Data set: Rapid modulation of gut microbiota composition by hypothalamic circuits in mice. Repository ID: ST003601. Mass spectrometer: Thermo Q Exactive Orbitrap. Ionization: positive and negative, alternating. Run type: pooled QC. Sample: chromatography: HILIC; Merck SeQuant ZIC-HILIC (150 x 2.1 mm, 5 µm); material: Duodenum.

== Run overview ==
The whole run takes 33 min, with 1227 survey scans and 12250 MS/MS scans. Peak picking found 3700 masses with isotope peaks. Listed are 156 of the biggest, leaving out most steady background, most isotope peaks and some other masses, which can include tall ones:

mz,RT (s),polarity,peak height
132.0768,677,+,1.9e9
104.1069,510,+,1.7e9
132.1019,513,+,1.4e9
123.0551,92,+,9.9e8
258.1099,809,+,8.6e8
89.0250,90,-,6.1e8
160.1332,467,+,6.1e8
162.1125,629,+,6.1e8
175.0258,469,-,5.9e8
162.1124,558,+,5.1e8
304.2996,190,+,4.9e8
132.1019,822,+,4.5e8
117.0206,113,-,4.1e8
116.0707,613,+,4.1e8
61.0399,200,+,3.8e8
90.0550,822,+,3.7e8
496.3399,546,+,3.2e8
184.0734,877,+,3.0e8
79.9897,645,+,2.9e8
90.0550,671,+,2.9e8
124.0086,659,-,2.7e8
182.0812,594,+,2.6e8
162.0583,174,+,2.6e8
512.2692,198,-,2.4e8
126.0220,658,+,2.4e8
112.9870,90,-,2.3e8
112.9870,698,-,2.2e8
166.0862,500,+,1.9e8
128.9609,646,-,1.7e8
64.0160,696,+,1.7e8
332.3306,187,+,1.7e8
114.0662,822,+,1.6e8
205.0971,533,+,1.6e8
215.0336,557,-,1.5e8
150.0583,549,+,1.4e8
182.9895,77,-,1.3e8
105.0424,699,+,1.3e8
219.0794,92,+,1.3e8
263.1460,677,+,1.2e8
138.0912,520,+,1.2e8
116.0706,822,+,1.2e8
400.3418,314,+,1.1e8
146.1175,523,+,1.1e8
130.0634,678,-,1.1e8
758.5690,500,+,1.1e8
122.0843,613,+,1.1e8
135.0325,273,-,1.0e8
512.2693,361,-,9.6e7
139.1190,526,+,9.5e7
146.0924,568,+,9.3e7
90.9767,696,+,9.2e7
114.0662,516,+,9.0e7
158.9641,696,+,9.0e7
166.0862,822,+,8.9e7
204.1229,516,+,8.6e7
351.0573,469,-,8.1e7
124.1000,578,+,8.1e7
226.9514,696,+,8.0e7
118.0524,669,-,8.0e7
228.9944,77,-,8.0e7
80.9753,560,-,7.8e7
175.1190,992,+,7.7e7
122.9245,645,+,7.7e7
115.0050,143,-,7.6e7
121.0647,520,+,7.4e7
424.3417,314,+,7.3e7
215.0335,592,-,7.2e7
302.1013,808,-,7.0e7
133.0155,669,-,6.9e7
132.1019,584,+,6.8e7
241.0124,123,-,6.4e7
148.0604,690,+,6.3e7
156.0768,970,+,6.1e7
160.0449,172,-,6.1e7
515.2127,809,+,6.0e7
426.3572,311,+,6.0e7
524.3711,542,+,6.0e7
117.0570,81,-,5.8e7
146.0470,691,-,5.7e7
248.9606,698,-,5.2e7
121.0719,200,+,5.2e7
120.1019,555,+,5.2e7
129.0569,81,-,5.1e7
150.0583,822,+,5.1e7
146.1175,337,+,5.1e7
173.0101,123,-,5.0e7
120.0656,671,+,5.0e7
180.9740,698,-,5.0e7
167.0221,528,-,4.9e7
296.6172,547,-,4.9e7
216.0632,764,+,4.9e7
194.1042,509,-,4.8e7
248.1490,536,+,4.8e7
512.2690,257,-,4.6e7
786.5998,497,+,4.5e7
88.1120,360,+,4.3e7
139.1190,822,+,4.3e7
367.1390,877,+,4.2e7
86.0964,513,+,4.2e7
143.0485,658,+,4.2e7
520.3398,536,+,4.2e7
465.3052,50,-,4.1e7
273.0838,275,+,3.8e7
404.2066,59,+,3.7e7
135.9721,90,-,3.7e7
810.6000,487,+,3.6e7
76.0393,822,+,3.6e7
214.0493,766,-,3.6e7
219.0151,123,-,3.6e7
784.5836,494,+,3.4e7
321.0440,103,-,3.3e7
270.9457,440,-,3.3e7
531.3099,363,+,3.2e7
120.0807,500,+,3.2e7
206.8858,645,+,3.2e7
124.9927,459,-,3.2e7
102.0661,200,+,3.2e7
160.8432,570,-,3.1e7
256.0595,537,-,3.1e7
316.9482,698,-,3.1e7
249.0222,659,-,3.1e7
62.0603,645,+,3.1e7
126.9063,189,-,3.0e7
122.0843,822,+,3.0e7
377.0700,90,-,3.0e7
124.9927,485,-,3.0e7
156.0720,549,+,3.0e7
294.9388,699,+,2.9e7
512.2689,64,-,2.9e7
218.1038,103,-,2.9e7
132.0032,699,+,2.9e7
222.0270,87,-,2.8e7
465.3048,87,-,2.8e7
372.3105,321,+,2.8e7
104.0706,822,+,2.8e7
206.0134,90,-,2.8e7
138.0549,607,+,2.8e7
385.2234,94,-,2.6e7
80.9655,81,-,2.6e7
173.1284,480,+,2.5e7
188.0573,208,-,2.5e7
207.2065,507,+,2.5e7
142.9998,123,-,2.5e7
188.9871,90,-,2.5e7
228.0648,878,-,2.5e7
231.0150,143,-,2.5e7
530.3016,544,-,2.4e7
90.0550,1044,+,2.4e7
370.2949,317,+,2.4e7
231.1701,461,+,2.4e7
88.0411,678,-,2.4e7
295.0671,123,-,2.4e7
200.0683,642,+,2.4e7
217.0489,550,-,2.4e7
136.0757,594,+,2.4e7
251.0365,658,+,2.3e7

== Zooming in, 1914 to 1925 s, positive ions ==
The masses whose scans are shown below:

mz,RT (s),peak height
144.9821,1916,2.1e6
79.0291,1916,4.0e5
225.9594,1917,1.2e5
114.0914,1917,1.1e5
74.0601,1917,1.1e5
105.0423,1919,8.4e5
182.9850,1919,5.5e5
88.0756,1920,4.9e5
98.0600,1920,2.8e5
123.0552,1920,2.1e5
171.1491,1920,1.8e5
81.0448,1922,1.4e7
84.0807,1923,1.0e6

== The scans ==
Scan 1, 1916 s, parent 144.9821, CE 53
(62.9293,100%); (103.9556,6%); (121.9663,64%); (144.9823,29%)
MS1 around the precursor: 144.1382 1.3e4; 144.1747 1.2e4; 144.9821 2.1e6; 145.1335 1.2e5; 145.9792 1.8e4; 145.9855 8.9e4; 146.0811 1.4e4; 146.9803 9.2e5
Reads as inorganic or metal-containing ion. Estimated probability 0.80.

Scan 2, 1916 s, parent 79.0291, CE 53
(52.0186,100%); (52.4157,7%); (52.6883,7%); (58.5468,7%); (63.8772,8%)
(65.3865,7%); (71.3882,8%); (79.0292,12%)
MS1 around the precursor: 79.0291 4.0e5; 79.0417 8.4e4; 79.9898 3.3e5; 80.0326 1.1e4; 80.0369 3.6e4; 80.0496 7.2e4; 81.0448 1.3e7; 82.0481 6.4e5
Ion C4H3N2+, likely [M+H]+ of C4H2N2; structure open. This scan alone may not settle the call. Estimated probability 0.81.
Peak formulas, by exact mass: 52.0186 C3H2N+ (loss of HCN); 79.0292 C4H3N2+ precursor

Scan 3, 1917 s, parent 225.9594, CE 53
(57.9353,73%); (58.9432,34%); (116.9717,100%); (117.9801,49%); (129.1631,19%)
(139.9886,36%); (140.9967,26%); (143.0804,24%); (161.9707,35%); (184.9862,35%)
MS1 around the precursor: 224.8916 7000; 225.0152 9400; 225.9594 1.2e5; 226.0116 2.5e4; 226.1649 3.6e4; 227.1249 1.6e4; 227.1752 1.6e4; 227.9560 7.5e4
Reads as inorganic or metal-containing ion. Estimated probability 0.80.

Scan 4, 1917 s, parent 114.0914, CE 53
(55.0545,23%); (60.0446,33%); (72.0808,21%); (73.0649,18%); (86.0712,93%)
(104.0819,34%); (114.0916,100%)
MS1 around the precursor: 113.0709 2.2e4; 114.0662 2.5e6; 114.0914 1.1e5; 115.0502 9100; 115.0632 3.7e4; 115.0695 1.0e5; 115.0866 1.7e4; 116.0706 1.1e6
Ion C6H12NO+, likely [M+H]+ of C6H11NO; structure open. The spectrum may be mixed.

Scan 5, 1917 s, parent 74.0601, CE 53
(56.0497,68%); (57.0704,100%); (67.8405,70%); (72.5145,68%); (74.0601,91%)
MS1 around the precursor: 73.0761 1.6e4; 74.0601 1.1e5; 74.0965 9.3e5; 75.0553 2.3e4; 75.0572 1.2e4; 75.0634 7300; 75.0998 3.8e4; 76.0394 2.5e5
Ion formula C3H8NO+; adduct and structure open. This scan alone may not settle the call. The spectrum may be mixed.

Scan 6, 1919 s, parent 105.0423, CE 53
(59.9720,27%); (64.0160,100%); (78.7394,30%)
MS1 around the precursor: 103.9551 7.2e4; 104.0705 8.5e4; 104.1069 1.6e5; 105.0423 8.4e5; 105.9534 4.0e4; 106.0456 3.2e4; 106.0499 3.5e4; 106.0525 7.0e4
Best ion formula, uncertain: C4H6N2Na+. This scan alone may not settle the call. Estimated probability 0.75.
Peak formulas, by exact mass: 64.0160 C2H3NNa+ (loss of C2H3N)

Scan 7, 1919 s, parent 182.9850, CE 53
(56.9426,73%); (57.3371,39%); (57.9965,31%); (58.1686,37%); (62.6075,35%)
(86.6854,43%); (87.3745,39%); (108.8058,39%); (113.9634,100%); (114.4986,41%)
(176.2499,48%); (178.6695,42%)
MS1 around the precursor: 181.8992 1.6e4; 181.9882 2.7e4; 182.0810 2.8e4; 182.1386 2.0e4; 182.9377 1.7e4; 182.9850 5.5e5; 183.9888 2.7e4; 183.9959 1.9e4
Reads as inorganic or metal-containing ion. This scan alone may not settle the call. Estimated probability 0.78.

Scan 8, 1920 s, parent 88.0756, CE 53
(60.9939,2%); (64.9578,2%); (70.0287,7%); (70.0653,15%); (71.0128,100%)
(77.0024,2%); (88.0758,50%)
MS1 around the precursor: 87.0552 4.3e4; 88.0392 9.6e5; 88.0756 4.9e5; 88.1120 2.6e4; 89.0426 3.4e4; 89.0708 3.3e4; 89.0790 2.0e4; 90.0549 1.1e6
Ion formula C4H10NO+; adduct and structure open. This scan alone may not settle the call. Some main peaks are unassigned, so the spectrum may be mixed. The spectrum may be mixed.

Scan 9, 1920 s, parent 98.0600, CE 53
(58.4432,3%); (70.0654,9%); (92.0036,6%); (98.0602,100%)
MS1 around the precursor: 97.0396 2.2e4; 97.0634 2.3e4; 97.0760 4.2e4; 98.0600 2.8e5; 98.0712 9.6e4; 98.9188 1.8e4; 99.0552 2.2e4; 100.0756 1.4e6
Best ion formula, uncertain: C5H8NO+. This scan alone may not settle the call.

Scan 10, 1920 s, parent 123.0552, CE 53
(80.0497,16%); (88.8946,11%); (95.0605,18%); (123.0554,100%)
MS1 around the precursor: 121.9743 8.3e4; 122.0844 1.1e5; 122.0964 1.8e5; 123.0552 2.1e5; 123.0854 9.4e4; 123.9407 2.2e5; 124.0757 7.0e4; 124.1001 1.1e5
Ion C6H7N2O+, likely [M+H]+ of C6H6N2O; structure open. Estimated probability 0.71.
Structure candidates, most likely first: Isonicotinamide, NC(=O)c1ccncc1 as [M+H]+, p=0.27; gaboxadol, Oc1noc2c1CCNC2 as [M+H-H2O]+, p=0.04; none of these, p=0.69
Peak formulas, by exact mass: 80.0497 C5H6N+ (loss of HNCO); 95.0605 C5H7N2+ (loss of CO); 123.0554 C6H7N2O+ precursor

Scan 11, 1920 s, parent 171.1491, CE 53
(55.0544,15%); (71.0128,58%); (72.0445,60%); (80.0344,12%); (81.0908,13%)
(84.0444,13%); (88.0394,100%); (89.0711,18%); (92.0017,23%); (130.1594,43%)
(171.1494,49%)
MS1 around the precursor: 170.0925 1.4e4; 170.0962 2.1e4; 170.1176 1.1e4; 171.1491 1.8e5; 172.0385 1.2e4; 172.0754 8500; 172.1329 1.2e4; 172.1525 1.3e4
Ion formula C9H19N2O+; adduct and structure open. This scan alone may not settle the call. Some main peaks are unassigned, so the spectrum may be mixed.

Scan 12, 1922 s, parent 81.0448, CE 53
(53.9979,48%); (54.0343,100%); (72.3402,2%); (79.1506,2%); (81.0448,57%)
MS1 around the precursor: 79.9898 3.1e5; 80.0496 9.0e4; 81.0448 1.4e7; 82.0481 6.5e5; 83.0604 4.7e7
Ion C4H5N2+, likely [M+H]+ of C4H4N2; structure open. Estimated probability 0.88.
Structure candidates for C4H4N2 [M+H]+, most likely first: Pyrimidine, c1cncnc1, p=0.29; Pyridazine, c1ccnnc1, p=0.07; Pyrazine, c1cnccn1, p=0.07; none of these, p=0.57
Peak formulas, by exact mass: 54.0343 C3H4N+ (loss of HCN); 81.0448 C4H5N2+ precursor

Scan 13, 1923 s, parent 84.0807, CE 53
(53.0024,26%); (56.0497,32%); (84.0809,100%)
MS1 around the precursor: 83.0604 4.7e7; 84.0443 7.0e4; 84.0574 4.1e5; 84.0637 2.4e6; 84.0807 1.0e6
Ion formula C5H10N+; adduct and structure open. This scan alone may not settle the call. Estimated probability 0.98. The spectrum may be mixed.
Structure candidates for C5H11NO [M+H-H2O]+, most likely first: Isovaleramide, CC(C)CC(N)=O, p=0.18; N-Butylformamide, CCCCNC=O, p=0.04; none of these, p=0.78
Peak formulas, by exact mass: 56.0497 C3H6N+ (loss of C2H4); 84.0809 C5H10N+ precursor

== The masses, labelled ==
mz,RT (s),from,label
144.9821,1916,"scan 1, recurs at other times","probably an inorganic or metal-containing ion (perhaps background, or a peak's tail)"
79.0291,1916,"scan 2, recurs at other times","probably C4H2N2 [M+H]+ (perhaps background, or a peak's tail)"
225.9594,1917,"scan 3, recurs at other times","probably an inorganic or metal-containing ion (perhaps background, or a peak's tail)"
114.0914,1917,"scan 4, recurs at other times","probably C6H11NO [M+H]+ (the spectrum may be mixed) (perhaps background, or a peak's tail)"
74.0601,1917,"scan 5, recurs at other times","probably C3H8NO+ (the spectrum may be mixed) (perhaps background, or a peak's tail)"
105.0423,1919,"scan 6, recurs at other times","tentatively C4H6N2Na+ (perhaps background, or a peak's tail)"
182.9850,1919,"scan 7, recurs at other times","probably an inorganic or metal-containing ion (perhaps background, or a peak's tail)"
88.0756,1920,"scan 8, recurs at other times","probably C4H10NO+ (the spectrum may be mixed) (perhaps background, or a peak's tail)"
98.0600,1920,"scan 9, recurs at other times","tentatively C5H8NO+ (perhaps background, or a peak's tail)"
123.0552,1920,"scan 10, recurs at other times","probably C6H6N2O [M+H]+ (perhaps background, or a peak's tail)"
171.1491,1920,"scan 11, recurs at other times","probably C9H19N2O+ (the spectrum may be mixed) (perhaps background, or a peak's tail)"
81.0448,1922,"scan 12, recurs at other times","probably C4H4N2 [M+H]+ (perhaps background, or a peak's tail)"
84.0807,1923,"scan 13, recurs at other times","probably C5H10N+ (the spectrum may be mixed) (perhaps background, or a peak's tail)"